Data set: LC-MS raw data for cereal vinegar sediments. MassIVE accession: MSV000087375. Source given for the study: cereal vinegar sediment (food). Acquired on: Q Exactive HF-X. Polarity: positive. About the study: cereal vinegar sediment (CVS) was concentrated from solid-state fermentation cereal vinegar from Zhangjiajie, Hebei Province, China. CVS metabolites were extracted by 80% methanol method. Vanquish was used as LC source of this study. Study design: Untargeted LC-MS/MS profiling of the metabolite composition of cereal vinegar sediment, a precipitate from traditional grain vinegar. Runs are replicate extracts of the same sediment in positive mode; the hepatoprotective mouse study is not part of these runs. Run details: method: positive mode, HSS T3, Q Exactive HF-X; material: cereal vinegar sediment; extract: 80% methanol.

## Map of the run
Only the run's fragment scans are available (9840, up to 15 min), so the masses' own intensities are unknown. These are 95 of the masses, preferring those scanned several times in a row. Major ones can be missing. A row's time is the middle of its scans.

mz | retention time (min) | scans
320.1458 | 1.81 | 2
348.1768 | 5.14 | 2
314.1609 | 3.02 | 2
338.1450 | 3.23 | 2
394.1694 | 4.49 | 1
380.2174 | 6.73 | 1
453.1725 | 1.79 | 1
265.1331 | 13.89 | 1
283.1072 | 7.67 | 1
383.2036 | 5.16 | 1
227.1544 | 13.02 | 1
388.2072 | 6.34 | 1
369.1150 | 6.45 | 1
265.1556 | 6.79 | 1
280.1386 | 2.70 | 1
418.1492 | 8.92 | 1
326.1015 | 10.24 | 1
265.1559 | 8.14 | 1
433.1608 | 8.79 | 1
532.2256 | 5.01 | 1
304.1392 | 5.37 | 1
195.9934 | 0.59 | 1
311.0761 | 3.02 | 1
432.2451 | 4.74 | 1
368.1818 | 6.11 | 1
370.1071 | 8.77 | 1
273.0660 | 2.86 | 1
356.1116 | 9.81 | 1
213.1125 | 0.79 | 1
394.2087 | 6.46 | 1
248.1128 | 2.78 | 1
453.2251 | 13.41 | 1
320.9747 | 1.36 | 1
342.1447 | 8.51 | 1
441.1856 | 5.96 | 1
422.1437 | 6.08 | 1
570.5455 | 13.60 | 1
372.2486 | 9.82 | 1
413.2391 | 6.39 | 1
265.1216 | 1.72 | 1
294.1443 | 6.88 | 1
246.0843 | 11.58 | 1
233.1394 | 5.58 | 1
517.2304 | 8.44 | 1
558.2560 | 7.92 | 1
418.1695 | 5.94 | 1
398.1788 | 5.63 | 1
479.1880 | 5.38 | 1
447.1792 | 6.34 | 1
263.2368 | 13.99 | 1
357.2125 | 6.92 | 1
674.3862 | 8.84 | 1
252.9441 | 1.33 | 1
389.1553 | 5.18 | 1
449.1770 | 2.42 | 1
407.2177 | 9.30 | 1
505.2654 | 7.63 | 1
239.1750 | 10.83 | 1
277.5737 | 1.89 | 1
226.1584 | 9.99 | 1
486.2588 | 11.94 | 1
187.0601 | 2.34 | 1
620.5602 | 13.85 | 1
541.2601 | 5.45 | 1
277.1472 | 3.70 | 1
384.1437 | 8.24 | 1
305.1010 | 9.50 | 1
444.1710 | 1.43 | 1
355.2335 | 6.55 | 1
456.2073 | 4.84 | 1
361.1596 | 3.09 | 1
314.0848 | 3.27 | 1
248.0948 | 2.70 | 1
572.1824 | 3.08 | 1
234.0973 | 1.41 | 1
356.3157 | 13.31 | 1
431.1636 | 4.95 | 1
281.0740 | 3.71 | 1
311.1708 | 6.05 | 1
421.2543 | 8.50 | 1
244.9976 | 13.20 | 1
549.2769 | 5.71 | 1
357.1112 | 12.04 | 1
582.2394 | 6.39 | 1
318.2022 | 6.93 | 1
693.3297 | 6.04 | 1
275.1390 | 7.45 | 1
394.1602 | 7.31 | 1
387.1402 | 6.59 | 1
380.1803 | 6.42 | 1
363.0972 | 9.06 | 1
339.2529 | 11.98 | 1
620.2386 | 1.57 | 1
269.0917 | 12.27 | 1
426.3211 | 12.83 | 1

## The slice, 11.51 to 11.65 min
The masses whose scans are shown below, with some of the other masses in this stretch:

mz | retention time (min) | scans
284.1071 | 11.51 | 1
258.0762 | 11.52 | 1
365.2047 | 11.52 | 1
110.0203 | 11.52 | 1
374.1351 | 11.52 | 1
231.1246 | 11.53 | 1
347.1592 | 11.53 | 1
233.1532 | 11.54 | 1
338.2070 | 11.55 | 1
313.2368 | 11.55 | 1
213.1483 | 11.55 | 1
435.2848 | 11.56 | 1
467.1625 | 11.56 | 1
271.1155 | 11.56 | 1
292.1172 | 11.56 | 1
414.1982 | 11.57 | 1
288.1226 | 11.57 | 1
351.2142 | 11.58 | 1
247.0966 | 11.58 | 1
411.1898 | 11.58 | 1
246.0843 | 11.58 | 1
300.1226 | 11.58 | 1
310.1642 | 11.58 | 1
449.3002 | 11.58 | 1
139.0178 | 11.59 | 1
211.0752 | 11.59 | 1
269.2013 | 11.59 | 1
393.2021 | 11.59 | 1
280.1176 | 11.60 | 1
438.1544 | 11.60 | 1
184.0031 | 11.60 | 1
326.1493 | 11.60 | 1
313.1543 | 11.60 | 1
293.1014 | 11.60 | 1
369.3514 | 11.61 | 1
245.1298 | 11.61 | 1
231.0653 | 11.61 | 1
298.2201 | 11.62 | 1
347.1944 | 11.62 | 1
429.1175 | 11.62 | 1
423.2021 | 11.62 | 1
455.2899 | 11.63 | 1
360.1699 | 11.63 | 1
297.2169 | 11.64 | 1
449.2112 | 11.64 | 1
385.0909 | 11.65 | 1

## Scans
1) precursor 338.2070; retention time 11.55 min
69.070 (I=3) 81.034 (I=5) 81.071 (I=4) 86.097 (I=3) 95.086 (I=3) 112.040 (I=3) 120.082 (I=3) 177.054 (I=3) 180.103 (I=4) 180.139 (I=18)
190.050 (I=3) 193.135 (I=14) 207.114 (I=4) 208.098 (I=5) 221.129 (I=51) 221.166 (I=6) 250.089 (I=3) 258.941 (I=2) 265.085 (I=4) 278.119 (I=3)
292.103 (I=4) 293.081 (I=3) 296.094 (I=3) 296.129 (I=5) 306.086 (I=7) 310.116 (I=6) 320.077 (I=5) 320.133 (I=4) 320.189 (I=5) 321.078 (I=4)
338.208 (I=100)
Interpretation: Best ion formula, uncertain: C17H28N3O4+. A better scan would help confirm this.
Peak formulas, by exact mass: 338.208 = precursor; 221.166 = C13H21N2O+; 221.129 = C12H17N2O2+; 208.098 = C11H14NO3+; 207.114 = C11H15N2O2+; 193.135 = C11H17N2O+; 180.139 = C11H18NO+; 180.103 = C10H14NO2+; 120.082 = C8H10N+; 112.040 = C5H6NO2+; 95.086 = C7H11+; 86.097 = C5H12N+; 81.071 = C6H9+; 81.034 = C5H5O+; 69.070 = C5H9+

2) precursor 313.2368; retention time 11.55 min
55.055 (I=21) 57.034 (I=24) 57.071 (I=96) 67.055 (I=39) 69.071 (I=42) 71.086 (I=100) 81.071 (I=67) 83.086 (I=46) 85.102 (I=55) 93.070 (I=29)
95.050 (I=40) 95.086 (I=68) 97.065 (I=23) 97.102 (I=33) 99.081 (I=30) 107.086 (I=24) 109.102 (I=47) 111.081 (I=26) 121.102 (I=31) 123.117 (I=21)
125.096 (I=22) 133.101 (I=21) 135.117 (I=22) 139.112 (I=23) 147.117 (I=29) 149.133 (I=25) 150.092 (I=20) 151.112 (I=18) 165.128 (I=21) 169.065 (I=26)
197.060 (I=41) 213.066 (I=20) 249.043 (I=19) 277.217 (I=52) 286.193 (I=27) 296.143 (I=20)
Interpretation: Composition C18H33O4+; not identified further.
Peak formulas, by exact mass: 277.217 = C18H29O2+ (2 H2O lost); 165.128 = C11H17O+; 151.112 = C10H15O+; 149.133 = C11H17+; 147.117 = C11H15+; 139.112 = C9H15O+; 135.117 = C10H15+; 133.101 = C10H13+; 125.096 = C8H13O+; 123.117 = C9H15+; 121.102 = C9H13+; 111.081 = C7H11O+; 109.102 = C8H13+; 107.086 = C8H11+; 99.081 = C6H11O+; 97.102 = C7H13+; 97.065 = C6H9O+; 95.086 = C7H11+; 95.050 = C6H7O+; 93.070 = C7H9+; 85.102 = C6H13+; 83.086 = C6H11+; 81.071 = C6H9+; 71.086 = C5H11+; 69.071 = C5H9+; 67.055 = C5H7+; 57.071 = C4H9+; 57.034 = C3H5O+; 55.055 = C4H7+

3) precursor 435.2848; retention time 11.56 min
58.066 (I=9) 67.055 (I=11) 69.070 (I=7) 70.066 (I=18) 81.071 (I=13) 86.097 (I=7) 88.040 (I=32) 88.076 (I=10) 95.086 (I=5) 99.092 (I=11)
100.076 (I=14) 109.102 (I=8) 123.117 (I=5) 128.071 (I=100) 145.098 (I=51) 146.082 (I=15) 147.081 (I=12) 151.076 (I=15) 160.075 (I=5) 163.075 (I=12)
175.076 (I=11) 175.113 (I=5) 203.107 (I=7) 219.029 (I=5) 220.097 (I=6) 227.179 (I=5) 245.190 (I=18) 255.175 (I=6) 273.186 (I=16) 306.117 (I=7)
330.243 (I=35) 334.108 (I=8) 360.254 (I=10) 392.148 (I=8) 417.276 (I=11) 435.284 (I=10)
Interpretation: Best ion formula, uncertain: C24H39N2O5+.
Peak formulas, by exact mass: 435.284 = precursor; 417.276 = C24H37N2O4+ (H2O lost); 360.254 = C22H34NO3+ (C2H5NO2 lost); 273.186 = C18H25O2+; 255.175 = C18H23O+; 220.097 = C12H14NO3+; 219.029 = C11H7O5+; 203.107 = C13H15O2+; 175.113 = C12H15O+; 175.076 = C11H11O2+; 163.075 = C10H11O2+; 151.076 = C9H11O2+; 147.081 = C10H11O+; 146.082 = C6H12NO3+; 145.098 = C6H13N2O2+; 128.071 = C6H10NO2+; 123.117 = C9H15+; 109.102 = C8H13+; 100.076 = C5H10NO+; 99.092 = C5H11N2+; 95.086 = C7H11+; 88.076 = C4H10NO+; 88.040 = C3H6NO2+; 86.097 = C5H12N+; 81.071 = C6H9+; 70.066 = C4H8N+; 69.070 = C5H9+; 67.055 = C5H7+; 58.066 = C3H8N+

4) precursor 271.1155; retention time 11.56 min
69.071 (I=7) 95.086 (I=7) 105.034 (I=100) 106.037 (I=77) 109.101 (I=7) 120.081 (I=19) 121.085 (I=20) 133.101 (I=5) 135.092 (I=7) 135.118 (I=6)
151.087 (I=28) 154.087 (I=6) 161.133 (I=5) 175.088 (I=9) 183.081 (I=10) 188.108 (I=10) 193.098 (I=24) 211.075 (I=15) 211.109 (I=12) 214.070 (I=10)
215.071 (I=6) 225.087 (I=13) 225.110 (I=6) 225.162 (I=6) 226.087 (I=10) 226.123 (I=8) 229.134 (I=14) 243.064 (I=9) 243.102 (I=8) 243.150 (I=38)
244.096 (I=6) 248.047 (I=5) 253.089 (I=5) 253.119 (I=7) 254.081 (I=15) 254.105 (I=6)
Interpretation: Fragments with one fitting formula: 154.087 C8H12NO2+, 151.087 C8H11N2O+, 135.092 C8H11N2+, 120.081 C8H10N+, 109.101 C8H13+, 95.086 C7H11+, 69.071 C5H9+. Often a marker: 120.081 (phenylalanine immonium); isomers are possible. Formula: undetermined. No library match.

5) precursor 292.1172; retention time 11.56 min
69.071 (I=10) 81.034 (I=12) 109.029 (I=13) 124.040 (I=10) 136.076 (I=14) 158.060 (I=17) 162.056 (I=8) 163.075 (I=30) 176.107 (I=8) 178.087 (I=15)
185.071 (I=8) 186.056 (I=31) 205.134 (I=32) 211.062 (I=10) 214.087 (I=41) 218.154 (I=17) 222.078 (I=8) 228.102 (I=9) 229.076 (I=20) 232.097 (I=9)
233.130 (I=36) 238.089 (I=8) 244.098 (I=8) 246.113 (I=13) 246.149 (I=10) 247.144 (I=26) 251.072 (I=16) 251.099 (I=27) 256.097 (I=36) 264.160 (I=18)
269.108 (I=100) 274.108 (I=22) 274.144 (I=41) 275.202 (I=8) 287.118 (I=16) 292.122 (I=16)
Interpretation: Best ion formula, uncertain: C15H18NO5+. This ion alone may not settle the call. Much of the strong signal is not assigned to this ion.

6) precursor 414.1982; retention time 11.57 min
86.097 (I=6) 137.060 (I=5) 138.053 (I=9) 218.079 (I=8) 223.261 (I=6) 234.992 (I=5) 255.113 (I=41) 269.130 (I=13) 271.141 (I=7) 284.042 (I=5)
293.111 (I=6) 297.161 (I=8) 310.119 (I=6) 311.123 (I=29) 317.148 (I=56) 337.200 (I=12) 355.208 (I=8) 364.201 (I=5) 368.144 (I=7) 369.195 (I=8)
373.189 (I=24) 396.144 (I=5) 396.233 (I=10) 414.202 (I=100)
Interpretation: Fragments with one fitting formula: 137.060 C8H9O2+, 86.097 C5H12N+. Formula: undetermined. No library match.

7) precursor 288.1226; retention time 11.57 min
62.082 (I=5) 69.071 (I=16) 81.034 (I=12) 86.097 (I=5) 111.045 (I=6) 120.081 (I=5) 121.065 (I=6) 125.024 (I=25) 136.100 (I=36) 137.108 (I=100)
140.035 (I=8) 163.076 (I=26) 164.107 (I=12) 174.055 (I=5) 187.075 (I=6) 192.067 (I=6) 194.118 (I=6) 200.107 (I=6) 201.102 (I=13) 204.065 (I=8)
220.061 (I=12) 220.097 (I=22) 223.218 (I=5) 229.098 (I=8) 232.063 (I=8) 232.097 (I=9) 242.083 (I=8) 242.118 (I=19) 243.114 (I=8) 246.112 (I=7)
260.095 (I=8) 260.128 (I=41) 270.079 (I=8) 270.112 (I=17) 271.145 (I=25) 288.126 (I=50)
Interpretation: Composition C16H18NO4+; not identified further. A better scan would help confirm this.

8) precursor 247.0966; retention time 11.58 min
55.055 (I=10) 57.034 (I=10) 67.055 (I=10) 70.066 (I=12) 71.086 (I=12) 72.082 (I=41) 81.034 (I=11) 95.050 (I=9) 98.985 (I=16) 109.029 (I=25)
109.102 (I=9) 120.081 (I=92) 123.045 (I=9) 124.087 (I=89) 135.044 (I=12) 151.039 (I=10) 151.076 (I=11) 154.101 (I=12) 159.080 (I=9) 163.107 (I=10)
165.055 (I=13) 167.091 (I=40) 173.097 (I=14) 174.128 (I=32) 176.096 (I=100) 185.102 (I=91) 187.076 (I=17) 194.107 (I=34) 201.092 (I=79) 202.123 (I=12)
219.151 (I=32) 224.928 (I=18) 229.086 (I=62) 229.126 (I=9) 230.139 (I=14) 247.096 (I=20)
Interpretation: Losses from the precursor: H2O to 229.086, CH2O2 to 201.092, C2H4O2 to 187.076, C2H2O3 to 173.097. Fragments with one fitting formula: 124.087 C6H10N3+, 123.045 C7H7O2+, 109.102 C8H13+, 109.029 C6H5O2+, 95.050 C6H7O+, 81.034 C5H5O+, 72.082 C4H10N+, 71.086 C5H11+, 70.066 C4H8N+, 67.055 C5H7+. Formula: undetermined. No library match.

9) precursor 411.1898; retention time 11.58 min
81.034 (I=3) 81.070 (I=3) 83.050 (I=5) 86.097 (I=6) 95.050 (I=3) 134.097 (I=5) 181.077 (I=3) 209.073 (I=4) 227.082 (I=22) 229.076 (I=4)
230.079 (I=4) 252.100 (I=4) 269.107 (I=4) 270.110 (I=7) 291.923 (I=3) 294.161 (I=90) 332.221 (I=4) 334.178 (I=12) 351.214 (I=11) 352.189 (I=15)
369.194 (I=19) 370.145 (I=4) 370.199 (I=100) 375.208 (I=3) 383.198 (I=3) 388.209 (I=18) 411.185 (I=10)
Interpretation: Fragments with one fitting formula: 134.097 C9H12N+, 86.097 C5H12N+. Formula: undetermined. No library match.

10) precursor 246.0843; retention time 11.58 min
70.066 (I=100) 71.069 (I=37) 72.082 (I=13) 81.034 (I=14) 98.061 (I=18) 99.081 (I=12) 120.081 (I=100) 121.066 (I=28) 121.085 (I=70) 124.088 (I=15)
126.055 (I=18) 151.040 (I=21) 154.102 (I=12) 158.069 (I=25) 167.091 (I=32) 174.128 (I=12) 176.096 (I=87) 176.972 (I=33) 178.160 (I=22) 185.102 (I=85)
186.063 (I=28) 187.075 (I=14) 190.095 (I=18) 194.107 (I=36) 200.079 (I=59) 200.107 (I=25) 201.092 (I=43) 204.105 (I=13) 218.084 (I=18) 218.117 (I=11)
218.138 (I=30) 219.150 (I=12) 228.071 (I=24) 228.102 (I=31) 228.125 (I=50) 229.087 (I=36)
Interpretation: Losses from the precursor: CH2O2 to 200.079, C2H4O2 to 186.063. Fragments with one fitting formula: 126.055 C6H8NO2+, 124.088 C6H10N3+, 121.066 C8H9O+, 120.081 C8H10N+, 99.081 C6H11O+, 98.061 C5H8NO+, 81.034 C5H5O+, 70.066 C4H8N+. Often a marker: 120.081 (phenylalanine immonium), 70.066 (proline immonium); isomers are possible. Formula: undetermined. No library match.

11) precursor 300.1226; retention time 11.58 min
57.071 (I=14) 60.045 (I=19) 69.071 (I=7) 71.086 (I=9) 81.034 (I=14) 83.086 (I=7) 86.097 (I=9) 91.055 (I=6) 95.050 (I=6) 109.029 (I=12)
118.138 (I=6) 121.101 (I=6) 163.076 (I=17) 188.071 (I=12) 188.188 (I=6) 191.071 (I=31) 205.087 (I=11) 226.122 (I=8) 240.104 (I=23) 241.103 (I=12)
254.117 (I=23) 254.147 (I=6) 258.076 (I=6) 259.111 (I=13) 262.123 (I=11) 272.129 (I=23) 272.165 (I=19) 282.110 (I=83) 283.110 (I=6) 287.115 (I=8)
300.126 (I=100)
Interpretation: Best ion formula, uncertain: C17H18NO4+.
Peak formulas, by exact mass: 300.126 = precursor; 272.129 = C16H18NO3+ (CO lost); 240.104 = C15H14NO2+ (C2H4O2 lost); 205.087 = C12H13O3+ (C5H5NO lost); 191.071 = C11H11O3+; 188.071 = C11H10NO2+; 163.076 = C10H11O2+; 121.101 = C9H13+; 109.029 = C6H5O2+; 95.050 = C6H7O+; 91.055 = C7H7+; 86.097 = C5H12N+; 83.086 = C6H11+; 81.034 = C5H5O+; 71.086 = C5H11+; 69.071 = C5H9+; 60.045 = C2H6NO+; 57.071 = C4H9+

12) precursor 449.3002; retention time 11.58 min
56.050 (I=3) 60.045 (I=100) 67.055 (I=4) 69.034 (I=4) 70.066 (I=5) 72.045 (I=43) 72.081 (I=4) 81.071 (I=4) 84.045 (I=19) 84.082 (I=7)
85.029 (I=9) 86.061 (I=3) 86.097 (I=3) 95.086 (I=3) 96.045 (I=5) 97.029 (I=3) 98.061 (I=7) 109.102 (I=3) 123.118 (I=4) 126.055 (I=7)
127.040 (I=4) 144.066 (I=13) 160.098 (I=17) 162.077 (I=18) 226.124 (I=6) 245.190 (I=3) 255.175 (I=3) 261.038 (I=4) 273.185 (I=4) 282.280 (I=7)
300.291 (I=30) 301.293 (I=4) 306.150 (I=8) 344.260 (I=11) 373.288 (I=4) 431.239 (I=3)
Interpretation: Fragments with one fitting formula: 162.077 C6H12NO4+, 160.098 C7H14NO3+, 144.066 C6H10NO3+, 126.055 C6H8NO2+, 98.061 C5H8NO+, 85.029 C4H5O2+, 84.082 C5H10N+, 84.045 C4H6NO+, 72.045 C3H6NO+. Often a marker: 84.045 (glutamate or glutamine fragment); isomers are possible. Formula: undetermined. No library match.

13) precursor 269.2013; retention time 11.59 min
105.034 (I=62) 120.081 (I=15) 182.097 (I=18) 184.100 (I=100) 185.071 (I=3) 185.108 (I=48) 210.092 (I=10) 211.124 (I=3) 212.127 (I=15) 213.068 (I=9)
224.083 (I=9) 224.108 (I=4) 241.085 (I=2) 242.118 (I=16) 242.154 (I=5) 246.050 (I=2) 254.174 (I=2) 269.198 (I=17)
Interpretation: Likely formula C18H24N2 ([M+H]+, ion C18H25N2+). Class: Organonitrogen compounds.
Candidates for C18H24N2 [M+H]+, with the chance of each: 6PPD, CC(C)CC(C)Nc1ccc(Nc2ccccc2)cc1: 0.37; 4-N-(3-methylpentan-2-yl)-1-N-phenylbenzene-1,4-diamine, CCC(C)C(C)Nc1ccc(Nc2ccccc2)cc1: 0.13; N-(4-Methylpentan-2-yl)-N-phenylbenzene-1,4-diamine, CC(C)CC(C)N(c1ccccc1)c1ccc(N)cc1: 0.03; not listed: 0.47
Peak formulas, by exact mass: 185.108 = C12H13N2+ (C6H12 lost); 184.100 = C12H12N2+•; 182.097 = C13H12N+ (C5H13N lost); 120.081 = C8H10N+

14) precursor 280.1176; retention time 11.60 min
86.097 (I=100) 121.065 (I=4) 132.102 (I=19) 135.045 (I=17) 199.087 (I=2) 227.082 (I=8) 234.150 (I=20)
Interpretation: Best ion formula, uncertain: C14H18NO5+.
Peak formulas, by exact mass: 135.045 = C8H7O2+; 132.102 = C6H14NO2+; 121.065 = C8H9O+; 86.097 = C5H12N+

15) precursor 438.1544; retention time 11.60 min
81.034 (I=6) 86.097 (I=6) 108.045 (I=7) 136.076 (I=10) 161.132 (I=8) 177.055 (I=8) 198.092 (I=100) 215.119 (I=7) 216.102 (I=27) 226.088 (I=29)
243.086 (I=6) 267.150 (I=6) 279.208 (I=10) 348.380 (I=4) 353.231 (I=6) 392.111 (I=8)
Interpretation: Fragments with one fitting formula: 136.076 C8H10NO+, 108.045 C6H6NO+, 86.097 C5H12N+, 81.034 C5H5O+. Formula: undetermined. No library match.

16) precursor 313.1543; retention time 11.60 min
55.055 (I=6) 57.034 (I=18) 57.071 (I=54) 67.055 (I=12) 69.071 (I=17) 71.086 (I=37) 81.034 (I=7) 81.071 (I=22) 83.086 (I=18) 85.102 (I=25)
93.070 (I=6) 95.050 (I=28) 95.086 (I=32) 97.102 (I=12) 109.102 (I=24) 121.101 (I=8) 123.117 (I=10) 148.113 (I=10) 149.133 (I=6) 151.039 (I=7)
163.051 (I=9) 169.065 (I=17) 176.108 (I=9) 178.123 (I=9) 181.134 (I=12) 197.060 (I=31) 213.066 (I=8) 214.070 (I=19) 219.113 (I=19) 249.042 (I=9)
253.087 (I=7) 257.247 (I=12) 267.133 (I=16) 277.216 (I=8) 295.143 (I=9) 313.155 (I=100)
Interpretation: Best ion formula, uncertain: C18H21N2O3+.
Peak formulas, by exact mass: 313.155 = precursor; 253.087 = C16H13O3+ (C2H8N2 lost); 219.113 = C12H15N2O2+ (C6H6O lost); 213.066 = C12H9N2O2+; 197.060 = C13H9O2+; 181.134 = C10H17N2O+; 178.123 = C11H16NO+; 176.108 = C11H14NO+; 169.065 = C12H9O+; 163.051 = C8H7N2O2+; 151.039 = C8H7O3+; 149.133 = C11H17+; 148.113 = C10H14N+; 123.117 = C9H15+; 121.101 = C9H13+; 109.102 = C8H13+; 97.102 = C7H13+; 95.086 = C7H11+; 95.050 = C6H7O+; 93.070 = C7H9+; 85.102 = C6H13+; 83.086 = C6H11+; 81.071 = C6H9+; 81.034 = C5H5O+; 71.086 = C5H11+; 69.071 = C5H9+; 67.055 = C5H7+; 57.071 = C4H9+; 57.034 = C3H5O+; 55.055 = C4H7+

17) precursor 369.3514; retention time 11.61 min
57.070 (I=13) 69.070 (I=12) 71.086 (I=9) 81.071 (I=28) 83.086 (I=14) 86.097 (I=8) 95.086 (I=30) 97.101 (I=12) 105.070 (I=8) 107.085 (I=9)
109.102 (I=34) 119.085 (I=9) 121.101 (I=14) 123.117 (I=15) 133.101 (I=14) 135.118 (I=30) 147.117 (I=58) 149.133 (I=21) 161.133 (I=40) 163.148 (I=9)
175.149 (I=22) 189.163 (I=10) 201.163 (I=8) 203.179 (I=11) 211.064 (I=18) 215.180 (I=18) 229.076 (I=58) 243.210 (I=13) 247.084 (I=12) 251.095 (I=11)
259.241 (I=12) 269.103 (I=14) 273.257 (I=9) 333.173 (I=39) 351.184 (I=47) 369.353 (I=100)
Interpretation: Fragments with one fitting formula: 161.133 C12H17+, 149.133 C11H17+, 147.117 C11H15+, 135.118 C10H15+, 109.102 C8H13+, 105.070 C8H9+, 97.101 C7H13+, 95.086 C7H11+, 86.097 C5H12N+, 83.086 C6H11+, 81.071 C6H9+, 71.086 C5H11+, 69.070 C5H9+, 57.070 C4H9+. Formula: undetermined. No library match.

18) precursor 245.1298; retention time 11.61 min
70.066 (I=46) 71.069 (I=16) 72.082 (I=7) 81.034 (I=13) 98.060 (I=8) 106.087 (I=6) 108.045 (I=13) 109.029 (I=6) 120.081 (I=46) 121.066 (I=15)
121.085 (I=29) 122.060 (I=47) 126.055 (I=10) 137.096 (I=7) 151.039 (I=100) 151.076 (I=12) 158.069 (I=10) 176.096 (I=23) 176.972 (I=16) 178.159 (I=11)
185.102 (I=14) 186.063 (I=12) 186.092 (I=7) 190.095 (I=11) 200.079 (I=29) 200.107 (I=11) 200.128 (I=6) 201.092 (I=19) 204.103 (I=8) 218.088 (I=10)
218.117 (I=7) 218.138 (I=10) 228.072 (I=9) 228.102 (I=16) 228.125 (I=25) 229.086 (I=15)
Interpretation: Fragments with one fitting formula: 137.096 C9H13O+, 126.055 C6H8NO2+, 122.060 C7H8NO+, 121.066 C8H9O+, 120.081 C8H10N+, 109.029 C6H5O2+, 108.045 C6H6NO+, 106.087 C4H12NO2+, 98.060 C5H8NO+, 81.034 C5H5O+, 72.082 C4H10N+. Often a marker: 120.081 (phenylalanine immonium); isomers are possible. Formula: undetermined. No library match.

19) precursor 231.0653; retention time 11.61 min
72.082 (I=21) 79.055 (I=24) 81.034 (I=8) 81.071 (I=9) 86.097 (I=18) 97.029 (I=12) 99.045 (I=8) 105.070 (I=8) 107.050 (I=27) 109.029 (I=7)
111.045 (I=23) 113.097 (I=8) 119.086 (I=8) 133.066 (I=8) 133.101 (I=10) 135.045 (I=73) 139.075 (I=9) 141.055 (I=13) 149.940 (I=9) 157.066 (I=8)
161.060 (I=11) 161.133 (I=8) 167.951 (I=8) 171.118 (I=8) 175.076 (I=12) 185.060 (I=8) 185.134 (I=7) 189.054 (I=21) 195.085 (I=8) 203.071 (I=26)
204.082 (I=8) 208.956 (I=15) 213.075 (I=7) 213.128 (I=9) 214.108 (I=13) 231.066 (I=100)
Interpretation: Losses from the precursor: CO to 203.071, CH2O2 to 185.060, C2H2O3 to 157.066. Fragments with one fitting formula: 119.086 C9H11+, 111.045 C6H7O2+, 109.029 C6H5O2+, 107.050 C7H7O+, 105.070 C8H9+, 99.045 C5H7O2+, 97.029 C5H5O2+, 86.097 C5H12N+, 81.071 C6H9+, 81.034 C5H5O+, 79.055 C6H7+. Often a marker: 86.097 (leucine or isoleucine immonium); isomers are possible. Formula: undetermined. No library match.

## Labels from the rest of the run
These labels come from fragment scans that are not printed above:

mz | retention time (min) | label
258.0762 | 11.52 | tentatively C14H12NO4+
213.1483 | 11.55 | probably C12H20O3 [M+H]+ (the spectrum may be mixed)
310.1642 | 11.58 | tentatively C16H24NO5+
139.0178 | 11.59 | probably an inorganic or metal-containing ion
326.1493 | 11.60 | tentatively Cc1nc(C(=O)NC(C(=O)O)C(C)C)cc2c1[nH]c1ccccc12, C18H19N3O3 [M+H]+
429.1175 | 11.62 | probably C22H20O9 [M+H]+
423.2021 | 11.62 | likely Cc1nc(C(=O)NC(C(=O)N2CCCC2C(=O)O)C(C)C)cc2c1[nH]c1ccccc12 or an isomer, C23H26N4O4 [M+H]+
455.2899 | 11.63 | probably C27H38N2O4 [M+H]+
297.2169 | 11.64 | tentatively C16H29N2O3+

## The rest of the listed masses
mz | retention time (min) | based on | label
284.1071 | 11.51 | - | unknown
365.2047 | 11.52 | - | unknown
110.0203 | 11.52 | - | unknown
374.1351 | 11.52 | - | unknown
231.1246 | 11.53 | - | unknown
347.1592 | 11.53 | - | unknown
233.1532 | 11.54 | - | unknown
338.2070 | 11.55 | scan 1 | tentatively C17H28N3O4+
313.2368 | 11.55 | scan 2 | C18H33O4+
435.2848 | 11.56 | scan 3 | tentatively C24H39N2O5+
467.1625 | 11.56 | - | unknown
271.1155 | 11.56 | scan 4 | unknown
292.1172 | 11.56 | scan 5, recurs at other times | tentatively C15H18NO5+ (the spectrum may be mixed) (perhaps background, or a peak's tail)
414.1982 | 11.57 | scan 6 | unknown
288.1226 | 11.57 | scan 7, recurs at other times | probably C16H18NO4+ (perhaps background, or a peak's tail)
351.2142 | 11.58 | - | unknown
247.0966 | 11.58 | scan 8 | unknown
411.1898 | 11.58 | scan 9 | unknown
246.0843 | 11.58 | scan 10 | unknown
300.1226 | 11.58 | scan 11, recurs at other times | tentatively C17H18NO4+ (perhaps background, or a peak's tail)
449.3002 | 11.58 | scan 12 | unknown
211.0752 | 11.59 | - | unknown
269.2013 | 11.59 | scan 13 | probably C18H24N2 [M+H]+
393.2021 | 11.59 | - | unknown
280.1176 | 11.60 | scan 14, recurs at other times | tentatively C14H18NO5+ (perhaps background, or a peak's tail)
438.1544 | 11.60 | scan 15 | unknown
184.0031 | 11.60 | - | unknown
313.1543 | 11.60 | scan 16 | tentatively C18H21N2O3+
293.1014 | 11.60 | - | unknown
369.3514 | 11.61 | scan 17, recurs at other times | unknown (perhaps background, or a peak's tail)
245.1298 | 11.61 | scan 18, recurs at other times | unknown (perhaps background, or a peak's tail)
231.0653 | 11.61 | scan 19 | unknown
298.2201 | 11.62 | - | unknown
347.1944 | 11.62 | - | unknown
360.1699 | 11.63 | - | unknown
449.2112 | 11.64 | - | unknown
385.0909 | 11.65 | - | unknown